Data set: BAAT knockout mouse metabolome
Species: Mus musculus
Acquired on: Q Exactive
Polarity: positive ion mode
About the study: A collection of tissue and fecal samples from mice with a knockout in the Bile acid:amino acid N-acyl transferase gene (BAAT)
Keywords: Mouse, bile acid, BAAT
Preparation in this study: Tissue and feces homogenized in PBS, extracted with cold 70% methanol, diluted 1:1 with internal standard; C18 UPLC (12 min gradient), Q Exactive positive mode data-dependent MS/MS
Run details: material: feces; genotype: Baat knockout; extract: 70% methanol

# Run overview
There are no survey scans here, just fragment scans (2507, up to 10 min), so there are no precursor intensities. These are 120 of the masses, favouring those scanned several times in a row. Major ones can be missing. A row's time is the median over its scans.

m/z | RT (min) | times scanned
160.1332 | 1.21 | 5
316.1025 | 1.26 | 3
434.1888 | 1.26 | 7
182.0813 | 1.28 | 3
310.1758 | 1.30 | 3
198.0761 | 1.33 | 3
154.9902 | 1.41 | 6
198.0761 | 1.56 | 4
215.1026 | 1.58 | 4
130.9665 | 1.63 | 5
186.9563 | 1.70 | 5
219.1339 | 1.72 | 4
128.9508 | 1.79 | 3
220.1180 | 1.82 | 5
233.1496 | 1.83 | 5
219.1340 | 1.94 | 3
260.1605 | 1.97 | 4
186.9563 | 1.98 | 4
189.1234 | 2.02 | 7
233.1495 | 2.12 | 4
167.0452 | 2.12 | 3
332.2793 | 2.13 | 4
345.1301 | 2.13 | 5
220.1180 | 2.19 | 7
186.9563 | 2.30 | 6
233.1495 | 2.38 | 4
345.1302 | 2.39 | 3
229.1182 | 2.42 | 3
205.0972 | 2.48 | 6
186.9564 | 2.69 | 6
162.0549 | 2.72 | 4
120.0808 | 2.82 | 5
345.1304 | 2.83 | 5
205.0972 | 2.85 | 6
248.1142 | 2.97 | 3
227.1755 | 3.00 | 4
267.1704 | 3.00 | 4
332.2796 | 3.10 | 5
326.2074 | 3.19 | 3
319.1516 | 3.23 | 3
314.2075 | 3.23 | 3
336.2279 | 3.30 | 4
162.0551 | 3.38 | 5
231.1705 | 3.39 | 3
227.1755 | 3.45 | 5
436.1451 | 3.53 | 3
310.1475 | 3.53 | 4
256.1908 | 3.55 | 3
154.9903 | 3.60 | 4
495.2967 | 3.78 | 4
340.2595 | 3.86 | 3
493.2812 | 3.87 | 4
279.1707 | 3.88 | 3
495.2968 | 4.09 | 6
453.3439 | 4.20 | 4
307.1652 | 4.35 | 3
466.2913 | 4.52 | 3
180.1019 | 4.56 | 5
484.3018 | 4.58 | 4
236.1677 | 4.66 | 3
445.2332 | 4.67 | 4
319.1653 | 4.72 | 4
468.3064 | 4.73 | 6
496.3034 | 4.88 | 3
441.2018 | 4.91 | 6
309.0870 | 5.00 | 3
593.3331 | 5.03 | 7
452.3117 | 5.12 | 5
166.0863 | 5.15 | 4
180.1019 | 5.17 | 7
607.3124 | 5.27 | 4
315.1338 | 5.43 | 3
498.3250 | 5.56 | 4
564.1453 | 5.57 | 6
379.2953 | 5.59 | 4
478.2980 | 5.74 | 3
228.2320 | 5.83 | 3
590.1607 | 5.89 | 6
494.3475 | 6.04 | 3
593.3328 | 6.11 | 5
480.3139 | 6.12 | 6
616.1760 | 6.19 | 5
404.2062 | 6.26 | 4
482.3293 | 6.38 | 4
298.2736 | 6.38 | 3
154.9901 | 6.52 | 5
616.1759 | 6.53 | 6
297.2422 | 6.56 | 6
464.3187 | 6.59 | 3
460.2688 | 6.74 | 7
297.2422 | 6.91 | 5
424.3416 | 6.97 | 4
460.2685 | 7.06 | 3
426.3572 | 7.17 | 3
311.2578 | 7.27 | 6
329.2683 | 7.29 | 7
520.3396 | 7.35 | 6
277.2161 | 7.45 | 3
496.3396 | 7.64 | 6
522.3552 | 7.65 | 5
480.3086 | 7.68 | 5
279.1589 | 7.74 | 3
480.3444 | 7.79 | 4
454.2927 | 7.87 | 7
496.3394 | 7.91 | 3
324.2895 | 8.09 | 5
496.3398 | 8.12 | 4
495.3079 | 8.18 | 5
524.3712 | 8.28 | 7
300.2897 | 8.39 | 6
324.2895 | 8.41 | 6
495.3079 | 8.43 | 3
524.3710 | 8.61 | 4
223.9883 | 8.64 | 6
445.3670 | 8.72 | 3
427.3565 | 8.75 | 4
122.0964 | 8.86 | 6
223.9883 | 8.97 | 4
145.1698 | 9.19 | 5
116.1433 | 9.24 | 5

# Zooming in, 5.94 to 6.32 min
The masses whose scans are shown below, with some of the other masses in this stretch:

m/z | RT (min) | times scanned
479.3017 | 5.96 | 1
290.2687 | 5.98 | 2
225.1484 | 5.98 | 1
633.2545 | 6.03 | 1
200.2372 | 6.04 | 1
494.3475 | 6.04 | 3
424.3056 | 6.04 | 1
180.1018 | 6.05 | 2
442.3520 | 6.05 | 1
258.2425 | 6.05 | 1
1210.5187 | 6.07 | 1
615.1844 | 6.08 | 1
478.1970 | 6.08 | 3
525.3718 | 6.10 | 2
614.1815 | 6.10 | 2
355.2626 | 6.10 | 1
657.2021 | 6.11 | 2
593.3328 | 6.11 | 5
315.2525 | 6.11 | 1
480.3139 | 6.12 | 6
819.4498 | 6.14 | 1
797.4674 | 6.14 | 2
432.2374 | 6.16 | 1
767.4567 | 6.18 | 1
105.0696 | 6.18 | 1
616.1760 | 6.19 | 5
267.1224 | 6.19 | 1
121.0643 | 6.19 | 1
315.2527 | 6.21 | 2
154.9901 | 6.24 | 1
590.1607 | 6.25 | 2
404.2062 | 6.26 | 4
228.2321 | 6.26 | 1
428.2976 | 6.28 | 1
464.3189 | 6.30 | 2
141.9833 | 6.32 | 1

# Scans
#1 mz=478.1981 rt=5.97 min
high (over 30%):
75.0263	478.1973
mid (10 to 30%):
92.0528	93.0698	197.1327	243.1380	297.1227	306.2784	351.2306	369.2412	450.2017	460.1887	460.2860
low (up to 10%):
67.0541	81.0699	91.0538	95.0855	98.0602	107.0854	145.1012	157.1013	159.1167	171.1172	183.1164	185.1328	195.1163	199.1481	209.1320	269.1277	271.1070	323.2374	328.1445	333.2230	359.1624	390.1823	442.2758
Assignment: Best ion formula, uncertain: C26H28N3O6+.

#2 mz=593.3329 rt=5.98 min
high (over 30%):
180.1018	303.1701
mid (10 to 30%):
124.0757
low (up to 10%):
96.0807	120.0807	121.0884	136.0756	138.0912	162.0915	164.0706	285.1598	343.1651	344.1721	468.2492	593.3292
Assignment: Likely Urobilinogen, CCC1=C(C)C(Cc2[nH]c(Cc3[nH]c(CC4NC(=O)C(C)=C4CC)c(C)c3CCC(=O)O)c(CCC(=O)O)c2C)NC1=O (C33H44N4O6, [M+H]+). Likely class: Tetrapyrroles and derivatives.
Peak formulas, by exact mass: 120.0807 C8H10N+; 124.0757 C7H10NO+; 136.0756 C8H10NO+; 138.0912 C8H12NO+; 164.0706 C9H10NO2+; 180.1018 C10H14NO2+; 303.1701 C17H23N2O3+; 343.1651 C19H23N2O4+; 468.2492 C26H34N3O5+; 593.3292 precursor
Candidates for C33H44N4O6 [M+H]+, with the chance of each: Urobilinogen, CCC1=C(C)C(Cc2[nH]c(Cc3[nH]c(CC4NC(=O)C(C)=C4CC)c(C)c3CCC(=O)O)c(CCC(=O)O)c2C)NC1=O: 0.71; CCC1=C(C)C(Cc2[nH]c(Cc3[nH]c(CC4NC(=O)C(CC)=C4C)c(C)c3CCC(=O)O)c(CCC(=O)O)c2C)NC1=O: 0.06; none of these: 0.23

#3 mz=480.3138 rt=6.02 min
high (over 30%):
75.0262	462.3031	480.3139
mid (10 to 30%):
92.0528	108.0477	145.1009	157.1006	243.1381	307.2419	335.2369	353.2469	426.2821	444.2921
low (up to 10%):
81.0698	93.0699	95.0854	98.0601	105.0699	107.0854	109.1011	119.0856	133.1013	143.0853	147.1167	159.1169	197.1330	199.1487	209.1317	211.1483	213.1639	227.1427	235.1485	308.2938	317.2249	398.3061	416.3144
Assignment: Level 3: related to the [M+H]+ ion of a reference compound, CSCCNC1CCC2(C)C(C1)CC(O)C1C2CC(O)C2(C)C(C(C)CCC(=O)O)CCC12, with -H2 (-2.0157 Da). So [M+H]+ of C27H45NO4S. Suggests two fewer hydrogens (one more ring or double bond). Treat the relationship as a lead only.
Peak formulas, by exact mass: 75.0262 C3H7S+; 81.0698 C6H9+; 92.0528 C3H10NS+; 93.0699 C7H9+; 95.0854 C7H11+; 105.0699 C8H9+; 107.0854 C8H11+; 109.1011 C8H13+; 119.0856 C9H11+; 133.1013 C10H13+; 143.0853 C11H11+; 145.1009 C11H13+; 147.1167 C11H15+; 157.1006 C12H13+; 159.1169 C12H15+; 197.1330 C15H17+; 199.1487 C15H19+; 209.1317 C16H17+; 211.1483 C16H19+; 213.1639 C16H21+; 227.1427 C16H19O+; 243.1381 C16H19O2+; 317.2249 C24H29+; 335.2369 C24H31O+; 353.2469 C24H33O2+; 444.2921 C27H42NO2S+; 462.3031 C27H44NO3S+; 480.3139 precursor

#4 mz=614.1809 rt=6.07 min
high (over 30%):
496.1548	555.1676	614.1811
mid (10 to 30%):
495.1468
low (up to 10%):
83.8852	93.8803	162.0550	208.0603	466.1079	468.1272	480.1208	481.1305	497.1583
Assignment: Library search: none. Tentative formulas, best first: C37H28NO8+, score 0.21.

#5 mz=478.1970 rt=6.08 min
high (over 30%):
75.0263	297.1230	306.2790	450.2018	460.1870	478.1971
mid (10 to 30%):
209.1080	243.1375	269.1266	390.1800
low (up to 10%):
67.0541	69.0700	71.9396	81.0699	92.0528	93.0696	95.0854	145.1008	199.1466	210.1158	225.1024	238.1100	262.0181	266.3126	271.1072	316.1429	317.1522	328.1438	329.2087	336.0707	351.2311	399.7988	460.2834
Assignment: Best ion formula, uncertain: C26H28N3O6+.
Peak formulas, by exact mass: 67.0541 C5H7+; 69.0700 C5H9+; 81.0699 C6H9+; 93.0696 C7H9+; 95.0854 C7H11+; 145.1008 C11H13+; 209.1080 C14H13N2+; 210.1158 C14H14N2+•; 225.1024 C14H13N2O+; 238.1100 C15H14N2O+•; 243.1375 C16H19O2+; 269.1266 C13H19NO5+•; 271.1072 C15H15N2O3+; 297.1230 C17H17N2O3+; 317.1522 C20H19N3O+•; 328.1438 C21H18N3O+; 390.1800 C23H24N3O3+; 450.2018 C25H28N3O5+; 460.1870 C26H26N3O5+; 478.1971 precursor

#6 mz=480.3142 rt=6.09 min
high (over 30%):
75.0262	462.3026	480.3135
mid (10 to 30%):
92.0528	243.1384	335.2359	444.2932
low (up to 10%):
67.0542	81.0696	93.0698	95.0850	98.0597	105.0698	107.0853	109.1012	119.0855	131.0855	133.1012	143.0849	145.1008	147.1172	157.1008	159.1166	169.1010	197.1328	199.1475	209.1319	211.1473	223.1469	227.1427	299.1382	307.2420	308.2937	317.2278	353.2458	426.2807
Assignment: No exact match. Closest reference: a known compound, CSCCNC1CCC2(C)C(C1)CC(O)C1C2CC(O)C2(C)C(C(C)CCC(=O)O)CCC12 ([M+H]+ 482.3299), shifted by -2.0157 (-H2). Ion C27H46NO4S+, neutral C27H45NO4S. Suggests two fewer hydrogens (one more ring or double bond). The link is tentative.
Peak formulas, by exact mass: 67.0542 C5H7+; 75.0262 C3H7S+; 81.0696 C6H9+; 92.0528 C3H10NS+; 93.0698 C7H9+; 95.0850 C7H11+; 105.0698 C8H9+; 107.0853 C8H11+; 109.1012 C8H13+; 119.0855 C9H11+; 131.0855 C10H11+; 133.1012 C10H13+; 143.0849 C11H11+; 145.1008 C11H13+; 147.1172 C11H15+; 157.1008 C12H13+; 159.1166 C12H15+; 169.1010 C13H13+; 197.1328 C15H17+; 199.1475 C15H19+; 209.1319 C16H17+; 211.1473 C16H19+; 227.1427 C16H19O+; 243.1384 C16H19O2+; 335.2359 C24H31O+; 444.2932 C27H42NO2S+; 462.3026 C27H44NO3S+; 480.3135 precursor

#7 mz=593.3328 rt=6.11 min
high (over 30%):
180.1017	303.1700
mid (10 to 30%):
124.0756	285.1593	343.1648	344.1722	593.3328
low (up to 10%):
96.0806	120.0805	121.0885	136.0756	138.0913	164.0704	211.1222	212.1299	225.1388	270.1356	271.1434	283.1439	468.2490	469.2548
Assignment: Likely Urobilinogen, CCC1=C(C)C(Cc2[nH]c(Cc3[nH]c(CC4NC(=O)C(C)=C4CC)c(C)c3CCC(=O)O)c(CCC(=O)O)c2C)NC1=O (C33H44N4O6, [M+H]+). Likely class: Tetrapyrroles and derivatives.
Peak formulas, by exact mass: 120.0805 C8H10N+; 124.0756 C7H10NO+; 136.0756 C8H10NO+; 138.0913 C8H12NO+; 164.0704 C9H10NO2+; 180.1017 C10H14NO2+; 211.1222 C14H15N2+; 285.1593 C17H21N2O2+; 303.1700 C17H23N2O3+; 343.1648 C19H23N2O4+; 344.1722 C19H24N2O4+•; 468.2490 C26H34N3O5+; 593.3328 precursor
Candidates for C33H44N4O6 [M+H]+, with the chance of each: Urobilinogen, CCC1=C(C)C(Cc2[nH]c(Cc3[nH]c(CC4NC(=O)C(C)=C4CC)c(C)c3CCC(=O)O)c(CCC(=O)O)c2C)NC1=O: 0.71; CCC1=C(C)C(Cc2[nH]c(Cc3[nH]c(CC4NC(=O)C(CC)=C4C)c(C)c3CCC(=O)O)c(CCC(=O)O)c2C)NC1=O: 0.06; none of these: 0.23

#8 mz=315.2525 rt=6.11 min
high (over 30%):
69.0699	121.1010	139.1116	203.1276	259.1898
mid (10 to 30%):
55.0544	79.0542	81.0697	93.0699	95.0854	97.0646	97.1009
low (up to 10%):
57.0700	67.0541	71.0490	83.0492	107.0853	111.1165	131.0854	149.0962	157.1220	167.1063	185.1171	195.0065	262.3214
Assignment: Level 2: Dibutyl sebacate | C18H34O4 | [M+H]+ | CCCCOC(=O)CCCCCCCCC(=O)OCCCC. (Lipids and lipid-like molecules / Fatty Acyls).
Peak formulas, by exact mass: 55.0544 C4H7+; 57.0700 C4H9+ (*CCCC); 67.0541 C5H7+; 69.0699 C5H9+; 79.0542 C6H7+; 81.0697 C6H9+; 83.0492 C5H7O+; 93.0699 C7H9+; 95.0854 C7H11+; 97.0646 C6H9O+; 97.1009 C7H13+; 107.0853 C8H11+; 111.1165 C8H15+; 121.1010 C9H13+; 131.0854 C10H11+; 139.1116 C9H15O+; 149.0962 C10H13O+; 157.1220 C9H17O2+ (*CCCCC(=O)OCCCC); 167.1063 C10H15O2+; 185.1171 C10H17O3+; 203.1276 C10H19O4+; 259.1898 C14H27O4+ (*OC(=O)CCCCCCCCC(=O)OCCCC)

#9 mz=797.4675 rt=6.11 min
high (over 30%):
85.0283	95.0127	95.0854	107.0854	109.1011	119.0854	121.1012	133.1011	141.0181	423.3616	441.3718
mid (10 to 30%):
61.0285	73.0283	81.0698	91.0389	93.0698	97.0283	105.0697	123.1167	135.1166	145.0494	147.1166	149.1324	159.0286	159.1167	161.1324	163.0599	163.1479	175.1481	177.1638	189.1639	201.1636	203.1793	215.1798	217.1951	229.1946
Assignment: Tentatively Soyasaponin III, CC1(C)CC(O)C2(C)CCC3(C)C(=CCC4C5(C)CCC(OC6OC(C(=O)O)C(O)C(O)C6OC6OC(CO)C(O)C(O)C6O)C(C)(CO)C5CCC43C)C2C1 or a related isomer (C42H68O14, [M+H]+).
Peak formulas, by exact mass: 61.0285 C2H5O2+; 73.0283 C3H5O2+; 81.0698 C6H9+; 85.0283 C4H5O2+; 91.0389 C3H7O3+; 93.0698 C7H9+; 95.0127 C5H3O2+; 95.0854 C7H11+; 97.0283 C5H5O2+; 105.0697 C8H9+; 107.0854 C8H11+; 109.1011 C8H13+; 119.0854 C9H11+; 121.1012 C9H13+; 123.1167 C9H15+; 133.1011 C10H13+; 135.1166 C10H15+; 141.0181 C6H5O4+; 145.0494 C6H9O4+; 147.1166 C11H15+; 149.1324 C11H17+; 159.0286 C6H7O5+; 159.1167 C12H15+; 161.1324 C12H17+; 163.0599 C6H11O5+; 163.1479 C12H19+; 175.1481 C13H19+; 177.1638 C13H21+; 189.1639 C14H21+; 201.1636 C15H21+; 203.1793 C15H23+; 215.1798 C16H23+; 217.1951 C16H25+; 229.1946 C17H25+; 423.3616 C30H47O+; 441.3718 C30H49O2+
Candidates for C42H68O14 [M+H]+, with the chance of each: Soyasaponin III, CC1(C)CC(O)C2(C)CCC3(C)C(=CCC4C5(C)CCC(OC6OC(C(=O)O)C(O)C(O)C6OC6OC(CO)C(O)C(O)C6O)C(C)(CO)C5CCC43C)C2C1: 0.29; none of these: 0.71

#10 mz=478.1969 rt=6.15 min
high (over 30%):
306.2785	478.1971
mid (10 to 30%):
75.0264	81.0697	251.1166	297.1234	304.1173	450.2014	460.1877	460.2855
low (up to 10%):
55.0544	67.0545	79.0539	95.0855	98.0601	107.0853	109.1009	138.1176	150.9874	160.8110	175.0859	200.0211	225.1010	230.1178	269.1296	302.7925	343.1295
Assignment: The ion is C26H28N3O6+. A better scan would help confirm this.
Peak formulas, by exact mass: 55.0544 C4H7+; 67.0545 C5H7+; 79.0539 C6H7+; 81.0697 C6H9+; 95.0855 C7H11+; 98.0601 C5H8NO+; 107.0853 C8H11+; 109.1009 C8H13+; 175.0859 C10H11N2O+; 230.1178 C14H16NO2+; 297.1234 C17H17N2O3+; 304.1173 C16H18NO5+; 343.1295 C18H19N2O5+; 450.2014 C25H28N3O5+; 460.1877 C26H26N3O5+; 478.1971 precursor

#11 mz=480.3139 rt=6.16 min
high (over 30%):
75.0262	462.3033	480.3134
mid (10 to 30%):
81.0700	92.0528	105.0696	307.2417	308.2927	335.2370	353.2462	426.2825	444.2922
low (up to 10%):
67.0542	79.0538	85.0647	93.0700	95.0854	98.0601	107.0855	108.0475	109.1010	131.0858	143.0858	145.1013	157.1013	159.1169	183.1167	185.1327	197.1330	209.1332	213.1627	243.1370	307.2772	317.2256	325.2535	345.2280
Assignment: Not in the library, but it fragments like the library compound (CSCCNC1CCC2(C)C(C1)CC(O)C1C2CC(O)C2(C)C(C(C)CCC(=O)O)CCC12) offset by -2.0157 = -H2. Formula C27H45NO4S, [M+H]+. The scaffold is a hypothesis.
Peak formulas, by exact mass: 67.0542 C5H7+; 75.0262 C3H7S+; 79.0538 C6H7+; 81.0700 C6H9+; 92.0528 C3H10NS+; 93.0700 C7H9+; 95.0854 C7H11+; 105.0696 C8H9+; 107.0855 C8H11+; 109.1010 C8H13+; 131.0858 C10H11+; 143.0858 C11H11+; 145.1013 C11H13+; 157.1013 C12H13+; 159.1169 C12H15+; 183.1167 C14H15+; 185.1327 C14H17+; 197.1330 C15H17+; 209.1332 C16H17+; 213.1627 C16H21+; 243.1370 C16H19O2+; 317.2256 C24H29+; 335.2370 C24H31O+; 353.2462 C24H33O2+; 444.2922 C27H42NO2S+; 462.3033 C27H44NO3S+; 480.3134 precursor

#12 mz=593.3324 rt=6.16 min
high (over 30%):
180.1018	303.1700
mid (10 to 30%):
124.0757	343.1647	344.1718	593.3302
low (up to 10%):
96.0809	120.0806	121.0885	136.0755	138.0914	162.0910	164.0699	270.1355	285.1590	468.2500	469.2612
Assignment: Likely Urobilinogen, CCC1=C(C)C(Cc2[nH]c(Cc3[nH]c(CC4NC(=O)C(C)=C4CC)c(C)c3CCC(=O)O)c(CCC(=O)O)c2C)NC1=O (C33H44N4O6, [M+H]+). Likely class: Tetrapyrroles and derivatives.
Peak formulas, by exact mass: 120.0806 C8H10N+; 124.0757 C7H10NO+; 136.0755 C8H10NO+; 138.0914 C8H12NO+; 164.0699 C9H10NO2+; 180.1018 C10H14NO2+; 285.1590 C17H21N2O2+; 303.1700 C17H23N2O3+; 343.1647 C19H23N2O4+; 344.1718 C19H24N2O4+•; 468.2500 C26H34N3O5+; 593.3302 precursor
Candidates for C33H44N4O6 [M+H]+, with the chance of each: Urobilinogen, CCC1=C(C)C(Cc2[nH]c(Cc3[nH]c(CC4NC(=O)C(C)=C4CC)c(C)c3CCC(=O)O)c(CCC(=O)O)c2C)NC1=O: 0.71; CCC1=C(C)C(Cc2[nH]c(Cc3[nH]c(CC4NC(=O)C(CC)=C4C)c(C)c3CCC(=O)O)c(CCC(=O)O)c2C)NC1=O: 0.06; none of these: 0.23

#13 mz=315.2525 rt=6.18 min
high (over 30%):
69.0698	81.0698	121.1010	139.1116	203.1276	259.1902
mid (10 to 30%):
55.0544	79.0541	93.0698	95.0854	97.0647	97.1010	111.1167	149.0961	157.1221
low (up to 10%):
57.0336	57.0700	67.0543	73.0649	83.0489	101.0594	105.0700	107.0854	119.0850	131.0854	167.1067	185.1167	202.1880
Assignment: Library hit: Dibutyl sebacate; C18H34O4; [M+H]+; CCCCOC(=O)CCCCCCCCC(=O)OCCCC. (Lipids and lipid-like molecules / Fatty Acyls).
Peak formulas, by exact mass: 55.0544 C4H7+; 57.0336 C3H5O+; 57.0700 C4H9+ (*CCCC); 67.0543 C5H7+; 69.0698 C5H9+; 73.0649 C4H9O+ (*OCCCC); 79.0541 C6H7+; 81.0698 C6H9+; 83.0489 C5H7O+; 93.0698 C7H9+; 95.0854 C7H11+; 97.0647 C6H9O+; 97.1010 C7H13+; 101.0594 C5H9O2+ (*C(=O)OCCCC); 105.0700 C8H9+; 107.0854 C8H11+; 111.1167 C8H15+; 119.0850 C9H11+; 121.1010 C9H13+; 131.0854 C10H11+; 139.1116 C9H15O+; 149.0961 C10H13O+; 157.1221 C9H17O2+ (*CCCCC(=O)OCCCC); 167.1067 C10H15O2+; 185.1167 C10H17O3+; 203.1276 C10H19O4+; 259.1902 C14H27O4+ (*OC(=O)CCCCCCCCC(=O)OCCCC)

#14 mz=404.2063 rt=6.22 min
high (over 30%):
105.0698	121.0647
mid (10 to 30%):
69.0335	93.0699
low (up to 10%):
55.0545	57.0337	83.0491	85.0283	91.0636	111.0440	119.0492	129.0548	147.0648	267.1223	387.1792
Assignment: C22H30NO6+; most likely C22H26O6 as [M+NH4]+. No structure assigned.
Peak formulas, by exact mass: 69.0335 C4H5O+; 83.0491 C5H7O+; 85.0283 C4H5O2+; 93.0699 C7H9+; 105.0698 C8H9+; 121.0647 C8H9O+; 129.0548 C6H9O3+; 147.0648 C6H11O4+
Candidates for C22H26O6 [M+NH4]+, with the chance of each: Cc1ccc(C2OC3COC(c4ccc(C)cc4)OC3C(C(O)CO)O2)cc1: 0.47; Cc1ccc(C2OCC(C(O)C(O)C3COC(c4ccc(C)cc4)O3)O2)cc1: 0.09; Cc1ccccc1C1OC2COC(c3ccccc3C)OC2C(C(O)CO)O1: 0.04; Cc1ccc(C2OCC(C3OC(c4ccc(C)cc4)OC3C(O)CO)O2)cc1: 0.03; none of these: 0.37

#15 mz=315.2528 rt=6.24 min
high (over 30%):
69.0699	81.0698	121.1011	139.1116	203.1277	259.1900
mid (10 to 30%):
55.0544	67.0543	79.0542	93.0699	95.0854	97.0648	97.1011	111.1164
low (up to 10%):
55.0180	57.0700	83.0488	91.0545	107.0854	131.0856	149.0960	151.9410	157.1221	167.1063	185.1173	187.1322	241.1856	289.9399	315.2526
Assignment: Neutral formula C18H34O4 ([M+H]+); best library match Dibutyl sebacate, SMILES CCCCOC(=O)CCCCCCCCC(=O)OCCCC. (Lipids and lipid-like molecules > Fatty Acyls).
Peak formulas, by exact mass: 55.0180 C3H3O+; 55.0544 C4H7+; 57.0700 C4H9+ (*CCCC); 67.0543 C5H7+; 69.0699 C5H9+; 79.0542 C6H7+; 81.0698 C6H9+; 83.0488 C5H7O+; 91.0545 C7H7+; 93.0699 C7H9+; 95.0854 C7H11+; 97.0648 C6H9O+; 97.1011 C7H13+; 107.0854 C8H11+; 111.1164 C8H15+; 121.1011 C9H13+; 131.0856 C10H11+; 139.1116 C9H15O+; 149.0960 C10H13O+; 157.1221 C9H17O2+ (*CCCCC(=O)OCCCC); 167.1063 C10H15O2+; 185.1173 C10H17O3+; 203.1277 C10H19O4+; 259.1900 C14H27O4+ (*OC(=O)CCCCCCCCC(=O)OCCCC); 315.2526 precursor

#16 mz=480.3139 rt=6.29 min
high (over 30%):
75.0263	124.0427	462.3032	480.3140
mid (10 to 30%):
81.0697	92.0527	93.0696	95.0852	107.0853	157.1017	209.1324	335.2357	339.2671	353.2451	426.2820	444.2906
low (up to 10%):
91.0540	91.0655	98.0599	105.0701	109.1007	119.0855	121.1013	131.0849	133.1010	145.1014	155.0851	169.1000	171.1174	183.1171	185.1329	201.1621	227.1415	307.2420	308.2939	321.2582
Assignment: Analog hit: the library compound | CSCCNC1CCC2(C)C(C1)CC(O)C1C2CC(O)C2(C)C(C(C)CCC(=O)O)CCC12 | [M+H]+ | delta -2.0157 | -H2. Formula C27H45NO4S, [M+H]+. The scaffold is a hypothesis.
Peak formulas, by exact mass: 75.0263 C3H7S+; 81.0697 C6H9+; 91.0540 C7H7+; 92.0527 C3H10NS+; 93.0696 C7H9+; 95.0852 C7H11+; 105.0701 C8H9+; 107.0853 C8H11+; 109.1007 C8H13+; 119.0855 C9H11+; 121.1013 C9H13+; 131.0849 C10H11+; 133.1010 C10H13+; 145.1014 C11H13+; 155.0851 C12H11+; 157.1017 C12H13+; 171.1174 C13H15+; 183.1171 C14H15+; 185.1329 C14H17+; 209.1324 C16H17+; 335.2357 C24H31O+; 462.3032 C27H44NO3S+; 480.3140 precursor

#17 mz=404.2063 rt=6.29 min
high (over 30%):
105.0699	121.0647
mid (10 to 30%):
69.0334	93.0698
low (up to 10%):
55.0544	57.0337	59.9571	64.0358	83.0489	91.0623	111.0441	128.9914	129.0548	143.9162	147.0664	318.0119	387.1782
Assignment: C22H30NO6+; most likely C22H26O6 as [M+NH4]+. No structure assigned.
Peak formulas, by exact mass: 69.0334 C4H5O+; 83.0489 C5H7O+; 93.0698 C7H9+; 105.0699 C8H9+; 121.0647 C8H9O+; 129.0548 C6H9O3+
Candidates for C22H26O6 [M+NH4]+, with the chance of each: Cc1ccc(C2OC3COC(c4ccc(C)cc4)OC3C(C(O)CO)O2)cc1: 0.47; Cc1ccc(C2OCC(C(O)C(O)C3COC(c4ccc(C)cc4)O3)O2)cc1: 0.09; Cc1ccccc1C1OC2COC(c3ccccc3C)OC2C(C(O)CO)O1: 0.04; Cc1ccc(C2OCC(C3OC(c4ccc(C)cc4)OC3C(O)CO)O2)cc1: 0.03; none of these: 0.37

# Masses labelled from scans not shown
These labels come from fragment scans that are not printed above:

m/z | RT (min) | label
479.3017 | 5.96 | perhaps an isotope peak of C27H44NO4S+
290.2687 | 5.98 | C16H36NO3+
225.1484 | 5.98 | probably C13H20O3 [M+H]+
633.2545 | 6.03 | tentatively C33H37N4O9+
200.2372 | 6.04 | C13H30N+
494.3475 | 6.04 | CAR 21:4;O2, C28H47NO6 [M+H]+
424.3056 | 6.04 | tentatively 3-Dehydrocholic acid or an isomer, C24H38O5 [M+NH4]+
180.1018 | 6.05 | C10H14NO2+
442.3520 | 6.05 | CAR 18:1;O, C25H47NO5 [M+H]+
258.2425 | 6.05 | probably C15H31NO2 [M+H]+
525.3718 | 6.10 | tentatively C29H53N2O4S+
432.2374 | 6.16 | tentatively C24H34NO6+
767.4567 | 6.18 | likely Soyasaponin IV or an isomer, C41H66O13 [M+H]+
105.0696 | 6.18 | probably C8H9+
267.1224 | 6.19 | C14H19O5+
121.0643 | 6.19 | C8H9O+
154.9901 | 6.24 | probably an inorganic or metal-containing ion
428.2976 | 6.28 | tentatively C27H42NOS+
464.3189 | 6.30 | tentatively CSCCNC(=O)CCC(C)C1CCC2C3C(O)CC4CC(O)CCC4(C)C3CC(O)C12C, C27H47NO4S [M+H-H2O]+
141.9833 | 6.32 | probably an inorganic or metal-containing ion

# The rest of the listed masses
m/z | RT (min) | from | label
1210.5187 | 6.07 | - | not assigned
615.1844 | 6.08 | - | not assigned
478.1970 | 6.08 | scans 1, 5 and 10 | tentatively C26H28N3O6+
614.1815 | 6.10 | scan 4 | not assigned
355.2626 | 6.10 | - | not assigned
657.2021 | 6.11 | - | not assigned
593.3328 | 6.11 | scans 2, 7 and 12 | likely Urobilinogen, C33H44N4O6 [M+H]+
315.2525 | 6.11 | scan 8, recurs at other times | putatively Dibutyl sebacate, C18H34O4 [M+H]+, usually a lab contaminant (perhaps background, or a peak's tail)
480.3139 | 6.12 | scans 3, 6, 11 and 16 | probably C27H45NO4S [M+H]+
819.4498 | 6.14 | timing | probably [M+Na]+ of the molecule that gives 797.4674 (tentatively Soyasaponin III or an isomer)
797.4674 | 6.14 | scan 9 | tentatively Soyasaponin III or an isomer, C42H68O14 [M+H]+
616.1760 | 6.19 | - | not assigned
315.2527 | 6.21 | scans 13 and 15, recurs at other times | putatively Dibutyl sebacate, C18H34O4 [M+H]+, usually a lab contaminant (perhaps background, or a peak's tail)
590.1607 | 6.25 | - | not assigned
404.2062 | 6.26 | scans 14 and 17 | probably C22H26O6 [M+NH4]+
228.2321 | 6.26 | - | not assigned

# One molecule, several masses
- At 6.14 min, 2 masses probably come from one molecule, tentatively Soyasaponin III or an isomer (C42H68O14): 797.4674 [M+H]+ and 819.4498 [M+Na]+.